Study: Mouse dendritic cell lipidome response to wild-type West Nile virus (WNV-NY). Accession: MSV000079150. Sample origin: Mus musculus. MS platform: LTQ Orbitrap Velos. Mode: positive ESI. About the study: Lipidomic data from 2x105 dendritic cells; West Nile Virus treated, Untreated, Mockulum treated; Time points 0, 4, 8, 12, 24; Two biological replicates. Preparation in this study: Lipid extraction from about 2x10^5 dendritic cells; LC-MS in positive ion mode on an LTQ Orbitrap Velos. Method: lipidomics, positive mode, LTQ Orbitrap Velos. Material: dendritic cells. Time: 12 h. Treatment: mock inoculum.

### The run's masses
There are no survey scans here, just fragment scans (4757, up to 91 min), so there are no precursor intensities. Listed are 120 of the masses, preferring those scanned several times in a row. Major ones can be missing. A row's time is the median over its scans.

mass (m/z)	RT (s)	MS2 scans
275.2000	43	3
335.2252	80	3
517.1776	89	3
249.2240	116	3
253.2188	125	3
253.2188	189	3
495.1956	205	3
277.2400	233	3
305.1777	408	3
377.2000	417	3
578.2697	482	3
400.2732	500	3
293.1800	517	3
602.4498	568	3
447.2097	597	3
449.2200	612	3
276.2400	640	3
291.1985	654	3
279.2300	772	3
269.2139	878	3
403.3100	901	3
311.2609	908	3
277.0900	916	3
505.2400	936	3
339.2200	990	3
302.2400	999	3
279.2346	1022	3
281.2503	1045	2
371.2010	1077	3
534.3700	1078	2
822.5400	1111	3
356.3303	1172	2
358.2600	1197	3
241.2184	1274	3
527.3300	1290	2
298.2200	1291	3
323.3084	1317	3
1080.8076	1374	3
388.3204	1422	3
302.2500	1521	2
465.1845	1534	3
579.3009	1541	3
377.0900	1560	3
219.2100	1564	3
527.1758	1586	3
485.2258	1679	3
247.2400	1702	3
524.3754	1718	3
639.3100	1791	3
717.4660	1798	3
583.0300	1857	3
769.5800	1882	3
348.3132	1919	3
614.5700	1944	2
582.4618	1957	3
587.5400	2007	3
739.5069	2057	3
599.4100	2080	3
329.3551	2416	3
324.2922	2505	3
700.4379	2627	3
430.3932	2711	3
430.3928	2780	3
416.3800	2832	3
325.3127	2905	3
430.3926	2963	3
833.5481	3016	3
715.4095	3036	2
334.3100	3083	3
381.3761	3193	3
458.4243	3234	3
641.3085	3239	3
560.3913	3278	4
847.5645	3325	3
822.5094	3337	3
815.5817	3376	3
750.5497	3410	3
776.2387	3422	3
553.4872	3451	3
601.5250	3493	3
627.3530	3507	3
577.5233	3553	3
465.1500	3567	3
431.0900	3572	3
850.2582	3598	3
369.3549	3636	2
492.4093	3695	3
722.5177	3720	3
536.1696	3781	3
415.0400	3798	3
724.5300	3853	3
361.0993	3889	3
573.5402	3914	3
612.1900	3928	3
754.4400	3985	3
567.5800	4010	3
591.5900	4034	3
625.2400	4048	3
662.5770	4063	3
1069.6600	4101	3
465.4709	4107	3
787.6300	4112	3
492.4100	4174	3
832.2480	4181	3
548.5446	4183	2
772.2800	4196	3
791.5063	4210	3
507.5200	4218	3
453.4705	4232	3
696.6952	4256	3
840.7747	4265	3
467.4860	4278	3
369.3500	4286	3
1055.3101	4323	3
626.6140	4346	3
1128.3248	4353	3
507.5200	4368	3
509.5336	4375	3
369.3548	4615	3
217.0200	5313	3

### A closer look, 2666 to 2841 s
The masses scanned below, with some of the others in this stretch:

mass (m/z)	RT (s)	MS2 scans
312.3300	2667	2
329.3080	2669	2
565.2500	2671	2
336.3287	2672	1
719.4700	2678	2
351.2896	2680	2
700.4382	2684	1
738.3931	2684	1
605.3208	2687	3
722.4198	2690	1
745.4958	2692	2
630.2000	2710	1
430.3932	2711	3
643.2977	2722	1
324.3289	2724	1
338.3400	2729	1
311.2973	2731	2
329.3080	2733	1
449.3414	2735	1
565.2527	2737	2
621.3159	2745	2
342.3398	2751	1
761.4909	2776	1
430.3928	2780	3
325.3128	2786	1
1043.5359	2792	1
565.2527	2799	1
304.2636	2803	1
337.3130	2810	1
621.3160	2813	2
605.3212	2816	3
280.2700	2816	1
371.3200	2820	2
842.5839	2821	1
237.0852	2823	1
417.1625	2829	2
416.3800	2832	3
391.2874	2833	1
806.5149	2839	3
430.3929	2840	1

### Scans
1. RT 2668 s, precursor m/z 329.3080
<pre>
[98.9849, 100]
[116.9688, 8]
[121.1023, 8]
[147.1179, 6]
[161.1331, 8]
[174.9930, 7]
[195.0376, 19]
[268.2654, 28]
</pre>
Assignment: By mass alone: 121.1023 C9H13+.

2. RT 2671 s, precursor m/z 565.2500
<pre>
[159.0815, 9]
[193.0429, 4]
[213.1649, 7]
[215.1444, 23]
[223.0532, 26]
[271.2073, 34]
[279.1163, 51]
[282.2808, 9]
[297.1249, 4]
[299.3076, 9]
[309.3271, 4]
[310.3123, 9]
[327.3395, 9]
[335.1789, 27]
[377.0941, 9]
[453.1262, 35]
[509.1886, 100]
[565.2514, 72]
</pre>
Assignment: Ion formula probably C29H43O7P2+.
Assigned peaks: 159.0815: C11H11O+ | 213.1649: C16H21+ | 215.1444: C15H19O+ | 223.0532: C11H12O3P+ | 271.2073: C19H27O+ | 279.1163: C15H20O3P+ | 335.1789: C19H28O3P+ | 377.0941: C15H23O7P2+ | 453.1262: C21H27O7P2+ | 509.1886: C25H35O7P2+ (loss of C4H8) | 565.2514: C29H43O7P2+ (precursor)

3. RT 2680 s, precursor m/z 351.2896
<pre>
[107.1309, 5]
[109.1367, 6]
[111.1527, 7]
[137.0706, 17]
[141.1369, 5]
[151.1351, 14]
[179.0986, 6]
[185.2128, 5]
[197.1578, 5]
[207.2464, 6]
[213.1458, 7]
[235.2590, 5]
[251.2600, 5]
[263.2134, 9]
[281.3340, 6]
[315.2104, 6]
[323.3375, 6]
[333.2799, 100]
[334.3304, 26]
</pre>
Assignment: Losses from the precursor: H2O to 333.2799.

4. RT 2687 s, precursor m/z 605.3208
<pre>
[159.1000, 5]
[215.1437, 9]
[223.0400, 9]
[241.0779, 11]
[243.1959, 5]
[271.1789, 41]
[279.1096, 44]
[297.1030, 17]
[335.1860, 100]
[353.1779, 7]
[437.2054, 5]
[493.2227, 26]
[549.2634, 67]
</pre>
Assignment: The ion is C33H51O6P2+. A better scan would help confirm this.

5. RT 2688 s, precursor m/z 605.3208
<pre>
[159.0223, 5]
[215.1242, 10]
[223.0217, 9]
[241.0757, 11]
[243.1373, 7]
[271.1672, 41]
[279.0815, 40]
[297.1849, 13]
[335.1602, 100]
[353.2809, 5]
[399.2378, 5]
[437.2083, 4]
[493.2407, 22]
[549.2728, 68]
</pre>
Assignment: The ion is C33H51O6P2+. A better scan would help confirm this.

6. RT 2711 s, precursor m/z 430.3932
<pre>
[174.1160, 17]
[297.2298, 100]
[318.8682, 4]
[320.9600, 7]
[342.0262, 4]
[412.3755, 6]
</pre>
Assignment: The ion is C25H52NO4+. A better scan would help confirm this. Much of the strong signal is not assigned to this ion.

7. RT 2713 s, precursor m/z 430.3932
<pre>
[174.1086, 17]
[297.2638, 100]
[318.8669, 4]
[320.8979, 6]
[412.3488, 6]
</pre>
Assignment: Ion formula probably C25H52NO4+.

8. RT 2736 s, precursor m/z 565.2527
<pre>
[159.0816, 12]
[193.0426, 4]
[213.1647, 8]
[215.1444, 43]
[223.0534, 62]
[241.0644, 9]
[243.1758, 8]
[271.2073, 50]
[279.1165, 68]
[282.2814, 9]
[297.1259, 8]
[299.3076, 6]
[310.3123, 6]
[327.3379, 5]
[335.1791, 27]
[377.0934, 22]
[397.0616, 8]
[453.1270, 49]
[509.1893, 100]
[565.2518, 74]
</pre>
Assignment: Ion formula probably C29H43O7P2+.
Assigned peaks: 159.0816: C11H11O+ | 213.1647: C16H21+ | 215.1444: C15H19O+ | 223.0534: C11H12O3P+ | 241.0644: C11H14O4P+ | 243.1758: C17H23O+ | 271.2073: C19H27O+ | 279.1165: C15H20O3P+ | 335.1791: C19H28O3P+ | 377.0934: C15H23O7P2+ | 453.1270: C21H27O7P2+ | 509.1893: C25H35O7P2+ (loss of C4H8) | 565.2518: C29H43O7P2+ (precursor)

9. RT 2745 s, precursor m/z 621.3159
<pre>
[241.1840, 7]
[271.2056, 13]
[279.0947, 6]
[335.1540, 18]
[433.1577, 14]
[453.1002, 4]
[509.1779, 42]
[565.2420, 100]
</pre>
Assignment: The ion is C33H51O7P2+. A better scan would help confirm this. Much of the strong signal is not assigned to this ion.

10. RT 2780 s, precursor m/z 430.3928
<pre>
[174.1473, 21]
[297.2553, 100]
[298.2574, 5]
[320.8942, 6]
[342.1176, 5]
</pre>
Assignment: The ion is C25H52NO4+. A better scan would help confirm this. Much of the strong signal is not assigned to this ion.

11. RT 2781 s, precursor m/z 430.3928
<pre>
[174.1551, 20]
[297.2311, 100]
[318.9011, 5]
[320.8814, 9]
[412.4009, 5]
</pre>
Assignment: The ion is C25H52NO4+. A better scan would help confirm this. Much of the strong signal is not assigned to this ion.

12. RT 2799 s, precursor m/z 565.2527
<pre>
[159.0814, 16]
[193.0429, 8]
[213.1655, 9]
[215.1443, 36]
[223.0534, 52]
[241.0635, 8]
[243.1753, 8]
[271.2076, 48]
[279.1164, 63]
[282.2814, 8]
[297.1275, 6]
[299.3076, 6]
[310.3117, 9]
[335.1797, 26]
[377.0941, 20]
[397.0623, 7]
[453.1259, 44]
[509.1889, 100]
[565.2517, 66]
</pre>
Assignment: Ion formula probably C29H43O7P2+.
Assigned peaks: 159.0814: C11H11O+ | 213.1655: C16H21+ | 215.1443: C15H19O+ | 223.0534: C11H12O3P+ | 241.0635: C11H14O4P+ | 243.1753: C17H23O+ | 271.2076: C19H27O+ | 279.1164: C15H20O3P+ | 297.1275: C15H22O4P+ | 335.1797: C19H28O3P+ | 377.0941: C15H23O7P2+ | 397.0623: C17H19O7P2+ | 453.1259: C21H27O7P2+ | 509.1889: C25H35O7P2+ (loss of C4H8) | 565.2517: C29H43O7P2+ (precursor)

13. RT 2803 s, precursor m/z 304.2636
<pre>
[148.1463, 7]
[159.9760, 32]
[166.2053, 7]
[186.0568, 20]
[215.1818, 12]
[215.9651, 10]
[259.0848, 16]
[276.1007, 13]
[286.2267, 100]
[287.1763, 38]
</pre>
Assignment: The ion is C18H35NNaO+. This ion alone may not settle the call.

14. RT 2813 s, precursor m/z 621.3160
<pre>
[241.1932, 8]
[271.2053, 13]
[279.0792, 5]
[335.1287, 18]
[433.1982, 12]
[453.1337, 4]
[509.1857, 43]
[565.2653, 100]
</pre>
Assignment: The ion is C33H51O7P2+. A better scan would help confirm this.

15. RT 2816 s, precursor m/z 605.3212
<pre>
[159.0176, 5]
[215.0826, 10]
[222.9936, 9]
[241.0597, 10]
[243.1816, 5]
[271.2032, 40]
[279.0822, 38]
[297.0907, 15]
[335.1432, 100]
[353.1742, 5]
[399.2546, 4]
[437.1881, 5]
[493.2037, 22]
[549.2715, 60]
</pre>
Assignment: The ion is C33H51O6P2+. A better scan would help confirm this.

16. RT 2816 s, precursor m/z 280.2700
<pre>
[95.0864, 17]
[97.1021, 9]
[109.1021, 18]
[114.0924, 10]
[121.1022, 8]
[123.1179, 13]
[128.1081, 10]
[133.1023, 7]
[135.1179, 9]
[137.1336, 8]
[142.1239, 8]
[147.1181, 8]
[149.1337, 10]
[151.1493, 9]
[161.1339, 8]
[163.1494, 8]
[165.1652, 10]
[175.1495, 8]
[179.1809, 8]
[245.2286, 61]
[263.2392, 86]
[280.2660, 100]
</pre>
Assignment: No confident match or formula.

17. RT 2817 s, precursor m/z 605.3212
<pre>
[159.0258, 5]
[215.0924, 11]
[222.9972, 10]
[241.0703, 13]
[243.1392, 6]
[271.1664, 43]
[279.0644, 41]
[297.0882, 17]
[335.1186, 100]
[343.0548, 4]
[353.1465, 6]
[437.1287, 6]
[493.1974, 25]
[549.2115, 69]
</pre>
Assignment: The ion is C33H51O6P2+. A better scan would help confirm this.

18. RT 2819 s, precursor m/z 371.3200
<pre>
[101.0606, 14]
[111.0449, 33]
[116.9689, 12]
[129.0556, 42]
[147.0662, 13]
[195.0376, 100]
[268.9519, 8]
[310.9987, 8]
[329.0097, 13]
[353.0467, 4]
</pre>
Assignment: The ion is C22H43O4+. Much of the strong signal is not assigned to this ion.

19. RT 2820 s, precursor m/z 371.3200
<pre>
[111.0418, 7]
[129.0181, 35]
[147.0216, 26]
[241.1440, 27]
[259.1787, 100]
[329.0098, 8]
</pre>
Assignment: The ion is C22H43O4+. A better scan would help confirm this. Much of the strong signal is not assigned to this ion.

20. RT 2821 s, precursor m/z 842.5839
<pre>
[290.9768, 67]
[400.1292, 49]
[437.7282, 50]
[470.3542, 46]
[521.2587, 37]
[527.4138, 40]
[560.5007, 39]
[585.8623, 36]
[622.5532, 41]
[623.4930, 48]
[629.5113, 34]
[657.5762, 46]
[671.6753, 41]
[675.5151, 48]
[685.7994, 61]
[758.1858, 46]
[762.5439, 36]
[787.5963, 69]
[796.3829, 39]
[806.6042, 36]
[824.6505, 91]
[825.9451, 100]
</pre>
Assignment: Losses from the precursor: HCl to 806.6042.

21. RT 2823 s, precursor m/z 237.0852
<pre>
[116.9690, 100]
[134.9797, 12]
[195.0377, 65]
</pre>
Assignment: Reads as calcium adduct ion (CaC8H21O3S+).

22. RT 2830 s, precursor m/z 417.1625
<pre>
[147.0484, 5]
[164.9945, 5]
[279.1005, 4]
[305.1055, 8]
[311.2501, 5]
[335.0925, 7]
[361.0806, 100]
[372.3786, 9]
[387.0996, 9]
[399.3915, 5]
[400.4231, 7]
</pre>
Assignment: The ion is C19H31O6P2+. A better scan would help confirm this. Much of the strong signal is not assigned to this ion.

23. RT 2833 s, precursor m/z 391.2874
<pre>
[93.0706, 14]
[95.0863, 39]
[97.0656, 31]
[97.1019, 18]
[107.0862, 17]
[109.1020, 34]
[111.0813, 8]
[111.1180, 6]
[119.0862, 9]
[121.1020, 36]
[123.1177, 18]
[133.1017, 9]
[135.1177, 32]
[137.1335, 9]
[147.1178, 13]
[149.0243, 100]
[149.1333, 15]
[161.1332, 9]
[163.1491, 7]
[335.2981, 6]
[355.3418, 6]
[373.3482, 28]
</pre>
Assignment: Likely formula C24H38O4 ([M+H]+, ion C24H39O4+).
Assigned peaks: 93.0706: C7H9+ | 95.0863: C7H11+ | 97.0656: C6H9O+ | 97.1019: C7H13+ | 107.0862: C8H11+ | 109.1020: C8H13+ | 111.0813: C7H11O+ | 111.1180: C8H15+ | 119.0862: C9H11+ | 121.1020: C9H13+ | 123.1177: C9H15+ | 133.1017: C10H13+ | 135.1177: C10H15+ | 137.1335: C10H17+ | 147.1178: C11H15+ | 149.0243: C8H5O3+ | 149.1333: C11H17+ | 161.1332: C12H17+ | 163.1491: C12H19+ | 335.2981: C22H39O2+ (loss of C2O2)

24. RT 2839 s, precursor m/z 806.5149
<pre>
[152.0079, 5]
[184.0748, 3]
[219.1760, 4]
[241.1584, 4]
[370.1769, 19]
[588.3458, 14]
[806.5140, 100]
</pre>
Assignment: Tentatively CC(C)Cc1cc(Cn2c(=O)n(Cc3cc(CC(C)C)c(O)c(C(C)(C)C)c3)c(=O)n(Cc3cc(CC(C)C)c(O)c(C(C)(C)C)c3)c2=O)cc(C(C)(C)C)c1O or a related isomer (C48H69N3O6, [M+Na]+).
Assigned peaks: 152.0079: C3H3N3NaO3+ | 184.0748: C10H11NNaO+ | 219.1760: C15H23O+ | 241.1584: C15H22NaO+ | 370.1769: C18H25N3NaO4+ | 806.5140: C48H69N3NaO6+ (precursor)

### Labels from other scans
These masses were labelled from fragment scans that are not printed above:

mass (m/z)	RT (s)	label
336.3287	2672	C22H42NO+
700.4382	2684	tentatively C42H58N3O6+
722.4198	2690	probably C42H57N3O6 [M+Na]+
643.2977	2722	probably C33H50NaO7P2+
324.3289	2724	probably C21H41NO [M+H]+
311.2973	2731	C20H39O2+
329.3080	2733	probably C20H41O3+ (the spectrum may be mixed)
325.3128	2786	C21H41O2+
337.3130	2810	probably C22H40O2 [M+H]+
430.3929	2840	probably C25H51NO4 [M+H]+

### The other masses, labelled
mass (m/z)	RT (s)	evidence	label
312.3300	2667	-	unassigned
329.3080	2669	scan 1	unassigned
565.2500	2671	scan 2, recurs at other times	tentatively C29H43O7P2+ (perhaps background, or a peak's tail)
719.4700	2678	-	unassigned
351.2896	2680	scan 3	unassigned
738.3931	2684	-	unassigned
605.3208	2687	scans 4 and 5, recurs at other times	probably C33H51O6P2+ (perhaps background, or a peak's tail)
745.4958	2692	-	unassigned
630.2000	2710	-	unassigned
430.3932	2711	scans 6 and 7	probably C25H52NO4+ (the spectrum may be mixed)
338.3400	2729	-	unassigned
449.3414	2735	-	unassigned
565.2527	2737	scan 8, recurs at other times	tentatively C29H43O7P2+ (perhaps background, or a peak's tail)
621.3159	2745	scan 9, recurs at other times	probably C33H51O7P2+ (the spectrum may be mixed) (perhaps background, or a peak's tail)
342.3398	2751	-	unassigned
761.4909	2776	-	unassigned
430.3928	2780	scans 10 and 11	probably C25H52NO4+ (the spectrum may be mixed)
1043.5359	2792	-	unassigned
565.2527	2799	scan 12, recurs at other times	tentatively C29H43O7P2+ (perhaps background, or a peak's tail)
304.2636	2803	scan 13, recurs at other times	probably C18H35NNaO+ (perhaps background, or a peak's tail)
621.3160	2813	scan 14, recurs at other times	probably C33H51O7P2+ (perhaps background, or a peak's tail)
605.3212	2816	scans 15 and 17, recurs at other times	probably C33H51O6P2+ (perhaps background, or a peak's tail)
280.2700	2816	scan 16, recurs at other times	unassigned (perhaps background, or a peak's tail)
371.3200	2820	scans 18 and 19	probably C22H43O4+ (the spectrum may be mixed)
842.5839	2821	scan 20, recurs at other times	unassigned (perhaps background, or a peak's tail)
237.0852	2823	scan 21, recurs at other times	probably a calcium adduct ion (perhaps background, or a peak's tail)
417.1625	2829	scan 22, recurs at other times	probably C19H31O6P2+ (the spectrum may be mixed) (perhaps background, or a peak's tail)
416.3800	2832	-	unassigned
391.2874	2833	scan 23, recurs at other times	probably C24H38O4 [M+H]+ (perhaps background, or a peak's tail)
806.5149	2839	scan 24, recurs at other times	tentatively CC(C)Cc1cc(Cn2c(=O)n(Cc3cc(CC(C)C)c(O)c(C(C)(C)C)c3)c(=O)n(Cc3cc(CC(C)C)c(O)c(C(C)(C)C)c3)c2=O)cc(C(C)(C)C)c1O or an isomer, C48H69N3O6 [M+Na]+, usually a lab contaminant (perhaps background, or a peak's tail)